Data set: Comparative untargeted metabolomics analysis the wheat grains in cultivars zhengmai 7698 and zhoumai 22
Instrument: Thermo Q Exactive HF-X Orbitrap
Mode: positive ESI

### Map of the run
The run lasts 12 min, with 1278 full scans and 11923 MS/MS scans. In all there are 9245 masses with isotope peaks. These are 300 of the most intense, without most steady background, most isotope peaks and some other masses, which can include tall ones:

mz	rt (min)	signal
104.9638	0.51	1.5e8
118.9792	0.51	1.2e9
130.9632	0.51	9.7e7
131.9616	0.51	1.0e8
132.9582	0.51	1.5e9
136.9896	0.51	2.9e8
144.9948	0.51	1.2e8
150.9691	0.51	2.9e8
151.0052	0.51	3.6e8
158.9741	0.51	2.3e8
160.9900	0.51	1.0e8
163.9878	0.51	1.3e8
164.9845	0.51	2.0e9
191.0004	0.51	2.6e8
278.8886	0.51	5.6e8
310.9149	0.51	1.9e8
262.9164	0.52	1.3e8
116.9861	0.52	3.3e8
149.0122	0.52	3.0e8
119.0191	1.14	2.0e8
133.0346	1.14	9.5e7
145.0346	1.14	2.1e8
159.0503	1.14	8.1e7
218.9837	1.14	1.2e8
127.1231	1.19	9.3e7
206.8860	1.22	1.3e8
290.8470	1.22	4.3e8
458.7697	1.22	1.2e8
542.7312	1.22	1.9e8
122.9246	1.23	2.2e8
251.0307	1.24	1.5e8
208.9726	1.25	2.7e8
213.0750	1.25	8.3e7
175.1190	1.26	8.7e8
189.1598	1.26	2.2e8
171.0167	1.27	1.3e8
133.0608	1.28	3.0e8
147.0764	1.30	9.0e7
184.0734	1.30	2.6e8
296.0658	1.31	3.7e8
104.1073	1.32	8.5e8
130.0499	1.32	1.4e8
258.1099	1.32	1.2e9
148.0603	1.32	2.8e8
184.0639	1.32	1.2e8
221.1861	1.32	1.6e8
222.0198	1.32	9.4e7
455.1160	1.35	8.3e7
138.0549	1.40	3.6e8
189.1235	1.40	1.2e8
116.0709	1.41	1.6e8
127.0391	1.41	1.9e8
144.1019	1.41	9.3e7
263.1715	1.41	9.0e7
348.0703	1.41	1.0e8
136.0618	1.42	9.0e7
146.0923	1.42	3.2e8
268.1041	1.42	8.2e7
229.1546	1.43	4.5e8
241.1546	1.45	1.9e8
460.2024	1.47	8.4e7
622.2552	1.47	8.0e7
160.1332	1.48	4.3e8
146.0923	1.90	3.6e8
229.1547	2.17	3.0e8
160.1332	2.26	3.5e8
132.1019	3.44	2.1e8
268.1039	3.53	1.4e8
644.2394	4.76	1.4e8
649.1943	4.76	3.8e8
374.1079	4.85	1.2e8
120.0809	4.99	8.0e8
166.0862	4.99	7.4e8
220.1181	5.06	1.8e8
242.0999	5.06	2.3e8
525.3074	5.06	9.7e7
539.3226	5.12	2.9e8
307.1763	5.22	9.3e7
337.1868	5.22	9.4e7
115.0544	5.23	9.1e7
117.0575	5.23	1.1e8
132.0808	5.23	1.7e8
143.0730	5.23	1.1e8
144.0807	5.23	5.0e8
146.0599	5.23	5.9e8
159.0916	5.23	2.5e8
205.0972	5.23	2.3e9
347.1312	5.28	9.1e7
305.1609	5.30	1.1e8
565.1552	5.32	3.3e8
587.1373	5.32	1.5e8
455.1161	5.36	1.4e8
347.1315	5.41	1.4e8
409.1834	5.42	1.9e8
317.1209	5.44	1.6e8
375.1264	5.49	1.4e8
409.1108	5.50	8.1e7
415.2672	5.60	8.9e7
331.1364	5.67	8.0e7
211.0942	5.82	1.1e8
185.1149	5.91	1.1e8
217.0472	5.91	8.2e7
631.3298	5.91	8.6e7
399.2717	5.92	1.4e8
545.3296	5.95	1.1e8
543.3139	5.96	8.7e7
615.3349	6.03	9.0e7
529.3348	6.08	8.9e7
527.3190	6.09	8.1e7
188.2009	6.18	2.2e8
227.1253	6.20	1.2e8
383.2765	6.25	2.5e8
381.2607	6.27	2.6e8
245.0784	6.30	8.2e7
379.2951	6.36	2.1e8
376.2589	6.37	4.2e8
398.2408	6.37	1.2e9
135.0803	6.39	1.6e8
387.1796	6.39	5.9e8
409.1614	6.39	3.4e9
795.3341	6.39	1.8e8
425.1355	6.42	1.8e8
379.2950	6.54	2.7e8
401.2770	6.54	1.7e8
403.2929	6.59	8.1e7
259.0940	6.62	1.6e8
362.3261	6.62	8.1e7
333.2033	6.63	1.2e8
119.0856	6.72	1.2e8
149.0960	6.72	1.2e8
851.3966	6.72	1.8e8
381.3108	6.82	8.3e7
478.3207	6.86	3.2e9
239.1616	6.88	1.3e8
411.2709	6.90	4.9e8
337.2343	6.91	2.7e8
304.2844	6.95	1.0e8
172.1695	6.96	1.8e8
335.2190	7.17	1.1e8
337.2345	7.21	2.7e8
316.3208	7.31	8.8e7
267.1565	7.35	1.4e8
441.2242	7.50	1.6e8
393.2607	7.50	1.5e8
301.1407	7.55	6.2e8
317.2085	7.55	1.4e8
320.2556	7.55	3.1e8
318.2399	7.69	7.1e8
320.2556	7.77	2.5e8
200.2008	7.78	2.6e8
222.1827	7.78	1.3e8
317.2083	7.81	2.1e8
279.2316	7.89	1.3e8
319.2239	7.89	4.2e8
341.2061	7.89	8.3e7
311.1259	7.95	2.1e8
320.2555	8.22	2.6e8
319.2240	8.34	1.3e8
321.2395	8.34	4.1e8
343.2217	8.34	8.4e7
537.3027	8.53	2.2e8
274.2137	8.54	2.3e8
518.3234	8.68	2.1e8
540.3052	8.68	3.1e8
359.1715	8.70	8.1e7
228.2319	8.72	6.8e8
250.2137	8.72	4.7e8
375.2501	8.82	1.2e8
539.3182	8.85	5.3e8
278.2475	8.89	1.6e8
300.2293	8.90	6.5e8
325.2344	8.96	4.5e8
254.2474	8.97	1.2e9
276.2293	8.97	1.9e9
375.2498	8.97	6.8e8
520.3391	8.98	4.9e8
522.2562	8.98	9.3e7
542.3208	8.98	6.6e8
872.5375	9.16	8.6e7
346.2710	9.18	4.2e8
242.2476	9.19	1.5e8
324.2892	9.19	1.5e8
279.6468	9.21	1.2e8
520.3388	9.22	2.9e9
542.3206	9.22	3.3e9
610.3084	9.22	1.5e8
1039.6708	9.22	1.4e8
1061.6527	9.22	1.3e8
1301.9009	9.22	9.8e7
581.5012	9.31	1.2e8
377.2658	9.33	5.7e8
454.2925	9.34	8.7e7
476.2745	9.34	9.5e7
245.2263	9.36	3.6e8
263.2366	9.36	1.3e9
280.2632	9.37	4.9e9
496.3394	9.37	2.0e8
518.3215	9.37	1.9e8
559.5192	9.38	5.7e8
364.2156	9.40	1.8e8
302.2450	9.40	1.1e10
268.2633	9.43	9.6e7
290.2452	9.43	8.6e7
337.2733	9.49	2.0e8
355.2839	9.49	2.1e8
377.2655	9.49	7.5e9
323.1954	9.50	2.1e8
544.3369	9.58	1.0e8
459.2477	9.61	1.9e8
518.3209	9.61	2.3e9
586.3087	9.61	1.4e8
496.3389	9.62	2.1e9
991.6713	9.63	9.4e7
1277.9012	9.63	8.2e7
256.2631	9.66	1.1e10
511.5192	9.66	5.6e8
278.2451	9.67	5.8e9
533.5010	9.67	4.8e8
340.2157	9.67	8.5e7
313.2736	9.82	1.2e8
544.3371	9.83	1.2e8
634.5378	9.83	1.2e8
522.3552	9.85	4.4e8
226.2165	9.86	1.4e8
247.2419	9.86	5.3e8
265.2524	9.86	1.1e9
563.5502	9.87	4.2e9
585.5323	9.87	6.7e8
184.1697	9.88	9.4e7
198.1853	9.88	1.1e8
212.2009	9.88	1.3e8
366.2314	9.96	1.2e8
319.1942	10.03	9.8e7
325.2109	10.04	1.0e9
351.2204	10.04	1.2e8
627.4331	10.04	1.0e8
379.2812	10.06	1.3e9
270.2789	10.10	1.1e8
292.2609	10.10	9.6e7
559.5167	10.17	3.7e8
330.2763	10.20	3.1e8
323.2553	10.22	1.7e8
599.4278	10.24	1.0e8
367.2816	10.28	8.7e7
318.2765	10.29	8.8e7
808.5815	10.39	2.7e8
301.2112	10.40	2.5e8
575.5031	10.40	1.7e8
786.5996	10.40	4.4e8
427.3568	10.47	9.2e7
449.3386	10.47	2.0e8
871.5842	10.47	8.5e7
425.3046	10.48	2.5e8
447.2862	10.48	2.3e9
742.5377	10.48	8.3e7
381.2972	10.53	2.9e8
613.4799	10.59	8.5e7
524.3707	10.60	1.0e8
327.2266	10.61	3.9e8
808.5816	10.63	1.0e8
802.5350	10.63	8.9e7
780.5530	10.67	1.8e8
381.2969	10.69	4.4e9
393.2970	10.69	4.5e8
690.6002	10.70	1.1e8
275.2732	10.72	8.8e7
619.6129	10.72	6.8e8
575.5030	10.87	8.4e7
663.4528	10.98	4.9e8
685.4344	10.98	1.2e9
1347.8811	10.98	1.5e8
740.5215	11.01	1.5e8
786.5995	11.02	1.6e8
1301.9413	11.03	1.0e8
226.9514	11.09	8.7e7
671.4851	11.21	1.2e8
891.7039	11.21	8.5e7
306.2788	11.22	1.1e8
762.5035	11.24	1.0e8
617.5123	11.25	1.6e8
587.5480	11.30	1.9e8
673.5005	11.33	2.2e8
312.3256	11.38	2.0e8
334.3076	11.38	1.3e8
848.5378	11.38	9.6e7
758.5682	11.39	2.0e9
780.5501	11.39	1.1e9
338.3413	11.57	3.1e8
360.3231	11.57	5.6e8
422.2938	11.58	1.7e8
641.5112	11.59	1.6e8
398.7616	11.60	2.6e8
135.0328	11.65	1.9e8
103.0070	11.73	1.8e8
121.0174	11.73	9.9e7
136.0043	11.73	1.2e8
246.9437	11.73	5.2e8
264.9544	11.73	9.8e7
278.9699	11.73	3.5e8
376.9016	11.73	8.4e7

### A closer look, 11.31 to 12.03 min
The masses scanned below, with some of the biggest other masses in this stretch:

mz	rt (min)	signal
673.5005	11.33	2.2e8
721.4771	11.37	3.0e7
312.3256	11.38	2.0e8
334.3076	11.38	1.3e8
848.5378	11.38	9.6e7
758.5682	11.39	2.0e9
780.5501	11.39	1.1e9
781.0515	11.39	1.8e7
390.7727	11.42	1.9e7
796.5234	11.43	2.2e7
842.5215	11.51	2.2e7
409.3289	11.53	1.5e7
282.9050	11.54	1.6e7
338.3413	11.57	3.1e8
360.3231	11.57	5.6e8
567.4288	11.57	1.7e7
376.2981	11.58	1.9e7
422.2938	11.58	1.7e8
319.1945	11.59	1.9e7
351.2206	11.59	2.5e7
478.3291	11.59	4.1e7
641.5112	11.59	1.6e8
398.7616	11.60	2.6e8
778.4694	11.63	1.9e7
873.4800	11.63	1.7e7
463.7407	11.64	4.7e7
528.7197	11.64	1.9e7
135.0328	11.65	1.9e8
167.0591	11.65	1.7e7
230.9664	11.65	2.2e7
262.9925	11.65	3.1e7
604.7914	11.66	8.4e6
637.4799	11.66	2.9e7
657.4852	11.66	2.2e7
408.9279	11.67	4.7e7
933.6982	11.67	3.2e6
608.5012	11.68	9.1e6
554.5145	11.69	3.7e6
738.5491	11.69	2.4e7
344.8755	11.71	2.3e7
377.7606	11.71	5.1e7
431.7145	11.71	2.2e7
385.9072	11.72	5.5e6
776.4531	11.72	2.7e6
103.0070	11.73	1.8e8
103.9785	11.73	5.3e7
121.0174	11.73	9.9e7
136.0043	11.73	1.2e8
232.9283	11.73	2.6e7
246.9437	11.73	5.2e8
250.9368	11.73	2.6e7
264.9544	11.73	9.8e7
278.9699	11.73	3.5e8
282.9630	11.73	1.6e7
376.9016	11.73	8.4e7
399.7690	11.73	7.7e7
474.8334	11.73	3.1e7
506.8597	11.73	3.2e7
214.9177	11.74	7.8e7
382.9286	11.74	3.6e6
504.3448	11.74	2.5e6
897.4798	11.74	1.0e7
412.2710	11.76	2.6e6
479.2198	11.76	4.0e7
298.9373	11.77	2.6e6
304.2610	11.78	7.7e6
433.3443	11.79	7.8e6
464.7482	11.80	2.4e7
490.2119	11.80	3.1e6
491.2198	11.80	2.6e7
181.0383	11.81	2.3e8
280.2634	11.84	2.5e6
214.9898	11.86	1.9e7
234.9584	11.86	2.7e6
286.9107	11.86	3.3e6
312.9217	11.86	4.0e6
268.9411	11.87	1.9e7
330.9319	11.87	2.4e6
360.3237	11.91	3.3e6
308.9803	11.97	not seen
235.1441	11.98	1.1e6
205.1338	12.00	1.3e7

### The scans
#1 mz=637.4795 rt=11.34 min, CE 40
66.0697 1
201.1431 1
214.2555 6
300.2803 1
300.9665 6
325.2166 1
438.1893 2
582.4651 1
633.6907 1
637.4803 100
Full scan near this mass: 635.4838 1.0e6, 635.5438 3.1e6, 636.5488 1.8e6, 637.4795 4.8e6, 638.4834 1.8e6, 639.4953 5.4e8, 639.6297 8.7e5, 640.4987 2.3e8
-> Composition C39H66NaO5+; not identified further. This ion alone may not settle the call.

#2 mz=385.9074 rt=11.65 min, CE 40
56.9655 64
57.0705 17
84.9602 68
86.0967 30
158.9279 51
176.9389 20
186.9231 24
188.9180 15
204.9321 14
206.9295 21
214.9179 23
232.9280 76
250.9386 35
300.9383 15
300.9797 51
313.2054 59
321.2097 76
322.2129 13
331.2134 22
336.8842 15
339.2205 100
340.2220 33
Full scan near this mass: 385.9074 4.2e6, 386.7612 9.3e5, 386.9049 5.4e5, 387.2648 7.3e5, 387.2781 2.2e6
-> Low-mass fragments fit 86.0967 C5H12N+, 57.0705 C4H9+. Commonly read as 86.0967 (leucine or isoleucine immonium), though other structures fit.

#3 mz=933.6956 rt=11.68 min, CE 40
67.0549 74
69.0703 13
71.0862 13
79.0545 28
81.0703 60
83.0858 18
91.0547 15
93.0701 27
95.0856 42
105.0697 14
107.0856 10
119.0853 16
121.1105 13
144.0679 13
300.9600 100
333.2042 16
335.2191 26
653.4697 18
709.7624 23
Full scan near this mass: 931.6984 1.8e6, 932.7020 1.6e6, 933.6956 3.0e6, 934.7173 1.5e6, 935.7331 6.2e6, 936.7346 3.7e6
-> Low-mass fragments fit 119.0853 C9H11+, 107.0856 C8H11+, 105.0697 C8H9+, 95.0856 C7H11+, 93.0701 C7H9+, 91.0547 C7H7+, 83.0858 C6H11+, 81.0703 C6H9+, 79.0545 C6H7+, 71.0862 C5H11+, 69.0703 C5H9+, 67.0549 C5H7+. Commonly read as 91.0547 (benzyl or tropylium), though other structures fit.

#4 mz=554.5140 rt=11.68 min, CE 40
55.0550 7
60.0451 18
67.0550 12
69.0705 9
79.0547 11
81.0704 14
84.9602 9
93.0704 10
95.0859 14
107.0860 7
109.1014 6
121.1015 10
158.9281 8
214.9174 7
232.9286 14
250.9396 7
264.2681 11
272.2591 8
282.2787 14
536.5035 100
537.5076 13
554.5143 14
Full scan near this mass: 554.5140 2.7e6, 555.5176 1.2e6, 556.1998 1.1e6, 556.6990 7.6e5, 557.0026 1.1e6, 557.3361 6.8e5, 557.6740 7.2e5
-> Likely the lipid Cer 34:1;O3 (C34H67NO4, [M+H]+). (p = 0.81).
Annotated peaks: 554.5143: precursor | 536.5035: C34H66NO3+ (H2O lost) | 282.2787: C18H36NO+ | 272.2591: C16H34NO2+ | 264.2681: C18H34N+ | 121.1015: C9H13+ | 109.1014: C8H13+ | 107.0860: C8H11+ | 95.0859: C7H11+ | 93.0704: C7H9+ | 81.0704: C6H9+ | 79.0547: C6H7+ | 69.0705: C5H9+ | 67.0550: C5H7+ | 60.0451: C2H6NO+ | 55.0550: C4H7+

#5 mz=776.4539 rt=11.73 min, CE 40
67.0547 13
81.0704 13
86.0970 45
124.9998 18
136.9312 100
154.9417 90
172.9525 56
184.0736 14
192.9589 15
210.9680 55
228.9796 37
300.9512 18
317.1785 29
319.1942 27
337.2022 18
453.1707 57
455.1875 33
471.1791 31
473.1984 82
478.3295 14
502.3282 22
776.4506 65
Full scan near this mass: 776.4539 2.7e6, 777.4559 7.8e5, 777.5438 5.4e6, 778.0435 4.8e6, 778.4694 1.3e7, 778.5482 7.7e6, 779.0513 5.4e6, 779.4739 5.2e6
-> Low-mass fragments fit 86.0970 C5H12N+, 81.0704 C6H9+, 67.0547 C5H7+.

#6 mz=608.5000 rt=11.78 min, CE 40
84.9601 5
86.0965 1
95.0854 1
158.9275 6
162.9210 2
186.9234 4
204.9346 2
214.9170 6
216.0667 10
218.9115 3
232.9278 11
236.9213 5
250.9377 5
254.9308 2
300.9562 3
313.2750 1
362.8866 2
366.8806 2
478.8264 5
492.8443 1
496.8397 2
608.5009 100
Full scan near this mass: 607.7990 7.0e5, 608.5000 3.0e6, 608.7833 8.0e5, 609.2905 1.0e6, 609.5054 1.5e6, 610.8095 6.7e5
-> Reads as inorganic or metal-containing ion. (p = 0.80)

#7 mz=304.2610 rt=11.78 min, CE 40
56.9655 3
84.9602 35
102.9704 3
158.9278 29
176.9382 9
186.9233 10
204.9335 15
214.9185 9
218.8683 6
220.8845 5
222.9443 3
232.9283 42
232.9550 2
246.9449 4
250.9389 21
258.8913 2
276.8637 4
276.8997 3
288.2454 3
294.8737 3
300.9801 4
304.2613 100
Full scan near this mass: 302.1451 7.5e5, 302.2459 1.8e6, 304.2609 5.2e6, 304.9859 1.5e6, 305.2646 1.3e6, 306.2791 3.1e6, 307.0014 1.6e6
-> Best ion formula, uncertain: C18H35NNaO+. This ion alone may not settle the call. Much of the strong signal is not assigned to this ion.

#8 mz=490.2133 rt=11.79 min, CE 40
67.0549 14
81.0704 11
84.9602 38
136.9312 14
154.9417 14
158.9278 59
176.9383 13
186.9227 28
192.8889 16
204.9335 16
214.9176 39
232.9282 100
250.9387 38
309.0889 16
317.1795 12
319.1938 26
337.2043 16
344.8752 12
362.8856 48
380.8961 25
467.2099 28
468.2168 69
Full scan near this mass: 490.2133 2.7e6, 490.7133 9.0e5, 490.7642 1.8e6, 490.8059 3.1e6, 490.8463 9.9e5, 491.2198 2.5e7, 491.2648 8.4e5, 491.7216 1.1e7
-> Low-mass fragments fit 81.0704 C6H9+, 67.0549 C5H7+. The spectrum may be mixed.

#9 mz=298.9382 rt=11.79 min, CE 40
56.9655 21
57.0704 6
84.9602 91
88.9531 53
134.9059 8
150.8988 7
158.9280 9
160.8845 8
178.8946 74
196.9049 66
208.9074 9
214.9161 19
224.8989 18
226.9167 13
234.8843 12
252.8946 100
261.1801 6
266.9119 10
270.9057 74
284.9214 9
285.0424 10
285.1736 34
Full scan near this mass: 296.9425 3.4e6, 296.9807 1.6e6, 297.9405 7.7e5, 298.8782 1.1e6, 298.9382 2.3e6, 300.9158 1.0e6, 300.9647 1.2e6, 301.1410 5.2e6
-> Reads as inorganic or metal-containing ion. (p = 0.80)

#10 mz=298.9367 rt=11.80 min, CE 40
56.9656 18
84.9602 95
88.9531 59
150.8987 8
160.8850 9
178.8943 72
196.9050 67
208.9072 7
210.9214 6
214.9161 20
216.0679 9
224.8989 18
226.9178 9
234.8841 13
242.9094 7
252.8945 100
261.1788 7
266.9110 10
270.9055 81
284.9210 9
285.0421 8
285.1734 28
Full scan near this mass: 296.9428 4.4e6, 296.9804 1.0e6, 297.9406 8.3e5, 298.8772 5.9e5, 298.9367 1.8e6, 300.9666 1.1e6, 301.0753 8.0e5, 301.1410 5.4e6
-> Reads as inorganic or metal-containing ion. (p = 0.80)

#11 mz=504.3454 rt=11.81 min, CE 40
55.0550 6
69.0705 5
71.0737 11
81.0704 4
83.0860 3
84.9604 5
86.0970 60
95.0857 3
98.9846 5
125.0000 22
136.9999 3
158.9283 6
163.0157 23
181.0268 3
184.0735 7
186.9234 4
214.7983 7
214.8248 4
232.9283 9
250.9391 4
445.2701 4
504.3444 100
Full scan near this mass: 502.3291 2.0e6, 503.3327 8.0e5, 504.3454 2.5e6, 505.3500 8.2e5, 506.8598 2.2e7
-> Best ion formula, uncertain: C26H51NO6P+. This spectrum alone may not be enough to confirm it. (p = 0.57).
Annotated peaks: 504.3444: precursor | 184.0735: C5H15NO4P+ | 181.0268: C5H10O5P+ | 163.0157: C5H8O4P+ | 136.9999: C3H6O4P+ | 125.0000: C2H6O4P+ | 98.9846: H4O4P+ | 95.0857: C7H11+ | 86.0970: C5H12N+ | 83.0860: C6H11+ | 81.0704: C6H9+ | 69.0705: C5H9+ | 55.0550: C4H7+

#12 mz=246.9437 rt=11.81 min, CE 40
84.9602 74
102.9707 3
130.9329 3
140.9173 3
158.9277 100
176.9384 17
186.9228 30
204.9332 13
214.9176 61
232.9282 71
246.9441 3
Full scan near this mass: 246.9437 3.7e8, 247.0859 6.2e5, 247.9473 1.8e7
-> Reads as inorganic or metal-containing ion. (p = 0.80)

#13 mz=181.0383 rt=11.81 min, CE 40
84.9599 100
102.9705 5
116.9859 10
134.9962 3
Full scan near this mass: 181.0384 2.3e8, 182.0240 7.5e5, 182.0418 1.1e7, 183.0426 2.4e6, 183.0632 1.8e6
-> Reads as inorganic or metal-containing ion. (p = 0.80)

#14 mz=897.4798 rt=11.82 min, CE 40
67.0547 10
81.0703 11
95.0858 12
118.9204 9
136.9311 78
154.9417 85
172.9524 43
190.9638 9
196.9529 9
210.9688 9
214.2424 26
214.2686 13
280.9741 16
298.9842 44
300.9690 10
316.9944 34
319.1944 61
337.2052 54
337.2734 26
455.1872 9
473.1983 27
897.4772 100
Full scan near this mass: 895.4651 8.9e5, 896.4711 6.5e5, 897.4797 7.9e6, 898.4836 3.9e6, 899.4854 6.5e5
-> Low-mass fragments fit 95.0858 C7H11+, 81.0703 C6H9+, 67.0547 C5H7+.

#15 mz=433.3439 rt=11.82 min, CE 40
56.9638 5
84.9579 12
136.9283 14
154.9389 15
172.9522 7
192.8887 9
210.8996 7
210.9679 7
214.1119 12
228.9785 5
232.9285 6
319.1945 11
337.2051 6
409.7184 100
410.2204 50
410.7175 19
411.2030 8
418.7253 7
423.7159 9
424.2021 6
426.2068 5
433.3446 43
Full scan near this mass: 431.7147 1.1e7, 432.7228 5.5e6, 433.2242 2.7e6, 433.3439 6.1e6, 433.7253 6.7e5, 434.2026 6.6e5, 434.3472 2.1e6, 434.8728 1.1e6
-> Best ion formula, uncertain: C29H46NaO+. This ion alone may not settle the call. Much of the strong signal is not assigned to this ion. The spectrum may be mixed.

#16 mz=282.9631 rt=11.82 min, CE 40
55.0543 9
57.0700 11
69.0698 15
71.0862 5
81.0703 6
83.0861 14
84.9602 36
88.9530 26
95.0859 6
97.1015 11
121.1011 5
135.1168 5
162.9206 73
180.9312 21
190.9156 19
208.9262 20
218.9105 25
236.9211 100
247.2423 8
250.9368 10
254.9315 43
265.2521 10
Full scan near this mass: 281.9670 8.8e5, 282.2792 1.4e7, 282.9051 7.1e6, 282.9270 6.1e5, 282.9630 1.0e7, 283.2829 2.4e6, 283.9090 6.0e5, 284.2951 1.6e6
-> Mass differences fit C2H4 to 254.9315, C2H6O to 236.9211. Low-mass fragments fit 81.0703 C6H9+, 71.0862 C5H11+, 69.0698 C5H9+, 57.0700 C4H9+, 55.0543 C4H7+. The spectrum may be mixed.

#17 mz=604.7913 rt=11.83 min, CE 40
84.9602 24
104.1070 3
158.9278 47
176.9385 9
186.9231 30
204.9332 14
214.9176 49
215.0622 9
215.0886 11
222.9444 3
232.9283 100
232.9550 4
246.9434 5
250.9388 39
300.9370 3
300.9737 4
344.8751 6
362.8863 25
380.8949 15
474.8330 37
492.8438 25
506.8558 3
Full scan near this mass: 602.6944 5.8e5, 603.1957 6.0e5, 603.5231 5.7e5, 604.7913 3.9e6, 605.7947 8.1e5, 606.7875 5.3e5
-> Reads as inorganic or metal-containing ion. (p = 0.80)

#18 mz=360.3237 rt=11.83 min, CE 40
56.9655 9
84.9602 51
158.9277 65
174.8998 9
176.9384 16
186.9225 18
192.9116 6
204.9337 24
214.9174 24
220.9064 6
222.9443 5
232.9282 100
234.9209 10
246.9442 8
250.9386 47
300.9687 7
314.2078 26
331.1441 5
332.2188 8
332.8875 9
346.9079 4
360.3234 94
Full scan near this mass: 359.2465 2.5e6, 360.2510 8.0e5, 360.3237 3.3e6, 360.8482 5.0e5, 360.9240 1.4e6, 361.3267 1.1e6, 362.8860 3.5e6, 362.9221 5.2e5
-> Composition C22H43NNaO+; not identified further. This ion alone may not settle the call. Much of the strong signal is not assigned to this ion.

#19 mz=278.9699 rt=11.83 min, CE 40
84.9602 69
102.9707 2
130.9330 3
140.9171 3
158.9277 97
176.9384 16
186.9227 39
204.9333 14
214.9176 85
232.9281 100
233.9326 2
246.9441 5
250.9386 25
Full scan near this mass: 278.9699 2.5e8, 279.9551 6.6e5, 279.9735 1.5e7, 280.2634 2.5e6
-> Reads as inorganic or metal-containing ion. (p = 0.80)

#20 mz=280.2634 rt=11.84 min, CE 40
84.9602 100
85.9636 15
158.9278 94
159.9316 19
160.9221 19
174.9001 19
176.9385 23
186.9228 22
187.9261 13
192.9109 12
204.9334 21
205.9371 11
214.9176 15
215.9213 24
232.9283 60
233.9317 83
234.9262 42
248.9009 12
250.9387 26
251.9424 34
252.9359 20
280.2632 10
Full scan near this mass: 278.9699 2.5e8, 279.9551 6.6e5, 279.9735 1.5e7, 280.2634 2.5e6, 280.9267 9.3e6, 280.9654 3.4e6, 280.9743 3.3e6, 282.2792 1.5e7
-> Reads as inorganic or metal-containing ion. (p = 0.80) The spectrum may be mixed.

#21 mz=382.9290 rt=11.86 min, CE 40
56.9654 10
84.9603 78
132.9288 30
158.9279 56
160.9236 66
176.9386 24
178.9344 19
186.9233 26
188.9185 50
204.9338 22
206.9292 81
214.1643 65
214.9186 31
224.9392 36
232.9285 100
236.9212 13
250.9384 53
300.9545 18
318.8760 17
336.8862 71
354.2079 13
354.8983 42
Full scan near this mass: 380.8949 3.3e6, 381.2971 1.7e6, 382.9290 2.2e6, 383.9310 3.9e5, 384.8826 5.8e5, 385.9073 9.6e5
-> Reads as inorganic or metal-containing ion. (p = 0.80)

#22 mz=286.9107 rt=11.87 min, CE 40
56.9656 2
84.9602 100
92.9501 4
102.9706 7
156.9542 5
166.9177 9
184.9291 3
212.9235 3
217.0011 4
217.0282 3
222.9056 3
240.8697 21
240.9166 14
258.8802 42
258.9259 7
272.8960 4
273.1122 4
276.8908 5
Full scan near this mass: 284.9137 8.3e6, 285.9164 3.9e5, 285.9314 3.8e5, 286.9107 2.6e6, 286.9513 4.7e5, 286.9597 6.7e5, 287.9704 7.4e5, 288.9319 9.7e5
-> Reads as inorganic or metal-containing ion. (p = 0.80)

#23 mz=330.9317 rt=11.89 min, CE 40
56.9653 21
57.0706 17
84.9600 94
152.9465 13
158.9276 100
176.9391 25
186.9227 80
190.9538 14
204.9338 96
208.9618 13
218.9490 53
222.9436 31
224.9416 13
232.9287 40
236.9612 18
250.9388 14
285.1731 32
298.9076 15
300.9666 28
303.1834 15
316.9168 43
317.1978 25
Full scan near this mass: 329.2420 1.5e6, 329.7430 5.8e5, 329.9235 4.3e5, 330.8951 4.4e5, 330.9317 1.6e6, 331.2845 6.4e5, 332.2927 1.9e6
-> Reads as inorganic or metal-containing ion. (p = 0.80)

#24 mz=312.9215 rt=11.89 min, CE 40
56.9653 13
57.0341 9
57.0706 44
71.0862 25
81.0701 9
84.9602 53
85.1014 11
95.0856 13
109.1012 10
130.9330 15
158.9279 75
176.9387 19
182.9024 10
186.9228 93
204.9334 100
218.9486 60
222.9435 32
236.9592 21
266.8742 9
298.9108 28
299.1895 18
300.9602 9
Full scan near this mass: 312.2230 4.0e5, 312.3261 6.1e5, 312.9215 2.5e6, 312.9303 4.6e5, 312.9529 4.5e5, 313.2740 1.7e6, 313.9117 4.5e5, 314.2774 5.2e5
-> Reads as inorganic or metal-containing ion. (p = 0.80) The spectrum may be mixed.

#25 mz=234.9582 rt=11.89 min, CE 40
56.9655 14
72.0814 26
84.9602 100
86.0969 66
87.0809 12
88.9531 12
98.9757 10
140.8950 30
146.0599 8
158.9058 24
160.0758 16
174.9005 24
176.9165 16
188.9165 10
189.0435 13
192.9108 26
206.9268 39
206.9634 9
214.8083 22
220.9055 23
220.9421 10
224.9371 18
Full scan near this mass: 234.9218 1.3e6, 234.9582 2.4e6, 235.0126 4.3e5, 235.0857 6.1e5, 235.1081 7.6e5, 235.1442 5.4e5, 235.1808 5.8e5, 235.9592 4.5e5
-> Reads as inorganic or metal-containing ion. (p = 0.80) The spectrum may be mixed.

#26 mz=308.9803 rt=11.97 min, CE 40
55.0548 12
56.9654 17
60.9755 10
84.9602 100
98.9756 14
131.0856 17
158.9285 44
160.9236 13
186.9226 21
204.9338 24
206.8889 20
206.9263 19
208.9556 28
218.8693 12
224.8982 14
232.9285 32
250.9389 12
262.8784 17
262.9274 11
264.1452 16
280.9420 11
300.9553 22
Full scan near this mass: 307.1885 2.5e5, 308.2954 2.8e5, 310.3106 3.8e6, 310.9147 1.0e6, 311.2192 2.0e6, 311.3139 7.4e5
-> Reads as inorganic or metal-containing ion. (p = 0.65)

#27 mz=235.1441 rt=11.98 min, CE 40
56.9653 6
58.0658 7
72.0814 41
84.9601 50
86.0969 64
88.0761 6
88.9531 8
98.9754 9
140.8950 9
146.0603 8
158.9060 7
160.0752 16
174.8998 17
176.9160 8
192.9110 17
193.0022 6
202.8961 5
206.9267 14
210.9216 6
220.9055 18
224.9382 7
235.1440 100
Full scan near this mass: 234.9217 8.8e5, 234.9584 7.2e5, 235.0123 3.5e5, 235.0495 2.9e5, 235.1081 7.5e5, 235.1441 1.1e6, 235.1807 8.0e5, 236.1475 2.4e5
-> Best ion formula, uncertain: C13H19N2O2+. This spectrum alone may not be enough to confirm it. The spectrum may be mixed.

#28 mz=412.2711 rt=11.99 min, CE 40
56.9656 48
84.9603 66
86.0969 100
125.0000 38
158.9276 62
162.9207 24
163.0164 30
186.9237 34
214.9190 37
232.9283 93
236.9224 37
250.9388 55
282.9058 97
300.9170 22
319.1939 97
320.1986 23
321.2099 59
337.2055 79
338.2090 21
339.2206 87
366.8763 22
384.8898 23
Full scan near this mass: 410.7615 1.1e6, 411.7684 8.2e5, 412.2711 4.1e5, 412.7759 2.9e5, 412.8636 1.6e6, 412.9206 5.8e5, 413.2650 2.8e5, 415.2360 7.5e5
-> Mass differences fit C3H9NO2 to 321.2099. Low-mass fragments fit 86.0969 C5H12N+. The spectrum may be mixed.

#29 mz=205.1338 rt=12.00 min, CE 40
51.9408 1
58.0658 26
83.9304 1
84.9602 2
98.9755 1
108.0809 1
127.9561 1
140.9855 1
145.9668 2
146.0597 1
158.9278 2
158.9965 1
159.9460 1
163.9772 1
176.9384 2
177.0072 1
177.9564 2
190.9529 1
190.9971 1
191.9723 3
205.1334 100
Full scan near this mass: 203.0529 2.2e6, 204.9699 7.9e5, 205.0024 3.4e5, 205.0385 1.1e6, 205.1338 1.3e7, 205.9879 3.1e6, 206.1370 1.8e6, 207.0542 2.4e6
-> Best ion formula, uncertain: C12H17N2O+. This spectrum alone may not be enough to confirm it. (p = 0.83).
Structure candidates for C12H16N2O [M+H]+, most likely first: N-Methylcytisine, CN1CC2CC(C1)c1cccc(=O)n1C2: 0.36 | something else: 0.64
Annotated peaks: 205.1334: precursor | 58.0658: C3H8N+ (C9H9NO lost)

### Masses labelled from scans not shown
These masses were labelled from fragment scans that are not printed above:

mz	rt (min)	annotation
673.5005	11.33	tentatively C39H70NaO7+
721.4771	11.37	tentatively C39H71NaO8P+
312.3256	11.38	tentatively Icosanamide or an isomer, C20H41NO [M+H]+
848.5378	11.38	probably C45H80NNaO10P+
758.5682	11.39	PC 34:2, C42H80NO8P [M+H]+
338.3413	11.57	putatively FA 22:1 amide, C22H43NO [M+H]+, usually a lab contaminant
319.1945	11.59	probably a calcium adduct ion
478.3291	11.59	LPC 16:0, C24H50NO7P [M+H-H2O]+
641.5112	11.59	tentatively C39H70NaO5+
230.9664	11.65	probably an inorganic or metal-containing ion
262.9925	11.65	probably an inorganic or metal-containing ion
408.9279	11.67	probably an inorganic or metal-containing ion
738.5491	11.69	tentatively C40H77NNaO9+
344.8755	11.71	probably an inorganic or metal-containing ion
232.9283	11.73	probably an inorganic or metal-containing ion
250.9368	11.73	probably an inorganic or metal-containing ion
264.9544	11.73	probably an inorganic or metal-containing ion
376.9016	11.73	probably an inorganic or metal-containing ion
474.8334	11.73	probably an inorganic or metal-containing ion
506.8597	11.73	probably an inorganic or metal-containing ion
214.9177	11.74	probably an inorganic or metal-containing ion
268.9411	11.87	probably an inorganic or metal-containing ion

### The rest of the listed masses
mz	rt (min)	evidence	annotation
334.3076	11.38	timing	probably [M+Na]+ of the molecule that gives 312.3256 (tentatively Icosanamide or an isomer)
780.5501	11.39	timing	probably [M+Na]+ of the molecule that gives 758.5682 (PC 34:2)
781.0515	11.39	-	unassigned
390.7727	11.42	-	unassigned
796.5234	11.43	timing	probably [M+K]+ of the molecule that gives 758.5682 (PC 34:2)
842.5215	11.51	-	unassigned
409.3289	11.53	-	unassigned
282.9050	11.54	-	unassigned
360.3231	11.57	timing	probably [M+Na]+ of the molecule that gives 338.3413 (putatively FA 22:1 amide), usually a lab contaminant
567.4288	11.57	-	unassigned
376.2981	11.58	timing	probably [M+K]+ of the molecule that gives 338.3413 (putatively FA 22:1 amide), usually a lab contaminant
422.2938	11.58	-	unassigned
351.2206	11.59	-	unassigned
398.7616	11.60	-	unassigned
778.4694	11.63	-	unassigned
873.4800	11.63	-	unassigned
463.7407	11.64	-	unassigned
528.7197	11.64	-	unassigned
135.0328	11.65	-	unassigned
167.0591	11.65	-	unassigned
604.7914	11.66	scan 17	probably an inorganic or metal-containing ion
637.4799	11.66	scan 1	probably C39H66NaO5+
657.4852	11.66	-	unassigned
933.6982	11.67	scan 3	unassigned
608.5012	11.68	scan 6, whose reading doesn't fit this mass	unassigned
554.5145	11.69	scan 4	likely Cer 34:1;O3, C34H67NO4 [M+H]+
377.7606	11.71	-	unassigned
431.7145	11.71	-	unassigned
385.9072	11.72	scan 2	unassigned
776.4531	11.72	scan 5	unassigned
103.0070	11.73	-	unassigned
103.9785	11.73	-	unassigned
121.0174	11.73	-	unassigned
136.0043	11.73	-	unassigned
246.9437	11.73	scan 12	probably an inorganic or metal-containing ion
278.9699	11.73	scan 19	probably an inorganic or metal-containing ion
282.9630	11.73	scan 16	unassigned
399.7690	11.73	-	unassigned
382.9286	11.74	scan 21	probably an inorganic or metal-containing ion
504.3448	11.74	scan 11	tentatively C26H51NO6P+
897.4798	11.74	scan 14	unassigned
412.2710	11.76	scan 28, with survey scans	probably an isotope peak of 411.7695
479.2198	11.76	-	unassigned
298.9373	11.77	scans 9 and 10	probably an inorganic or metal-containing ion
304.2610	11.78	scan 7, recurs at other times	tentatively C18H35NNaO+ (the spectrum may be mixed) (perhaps background, or a peak's tail)
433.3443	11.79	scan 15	tentatively C29H46NaO+ (the spectrum may be mixed)
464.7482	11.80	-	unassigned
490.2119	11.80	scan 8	unassigned
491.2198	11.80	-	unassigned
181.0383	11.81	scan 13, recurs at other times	probably an inorganic or metal-containing ion (perhaps background, or a peak's tail)
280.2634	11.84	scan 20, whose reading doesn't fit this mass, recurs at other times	unassigned (perhaps background, or a peak's tail)
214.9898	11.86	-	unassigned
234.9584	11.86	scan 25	probably an inorganic or metal-containing ion
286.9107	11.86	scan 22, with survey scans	probably an isotope peak of 284.9137
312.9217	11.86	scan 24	probably an inorganic or metal-containing ion
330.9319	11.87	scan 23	probably an inorganic or metal-containing ion
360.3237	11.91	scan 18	probably C22H43NNaO+ (the spectrum may be mixed)
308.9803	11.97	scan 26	probably an inorganic or metal-containing ion (not in the survey scan, so doubtful)
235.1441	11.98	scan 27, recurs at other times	tentatively C13H19N2O2+ (the spectrum may be mixed) (perhaps background, or a peak's tail)
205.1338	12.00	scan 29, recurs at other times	tentatively C12H17N2O+ (perhaps background, or a peak's tail)

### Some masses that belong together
- At 11.38 min, 2 masses probably come from one molecule, tentatively Icosanamide or an isomer (C20H41NO): 312.3256 [M+H]+ and 334.3076 [M+Na]+.
- At 11.39 min, 3 masses probably come from one molecule, PC 34:2 (C42H80NO8P): 758.5682 [M+H]+, 780.5501 [M+Na]+ and 796.5234 [M+K]+.
- At 11.57 min, 3 masses probably come from one molecule, putatively FA 22:1 amide (C22H43NO), usually a lab contaminant: 338.3413 [M+H]+, 360.3231 [M+Na]+ and 376.2981 [M+K]+.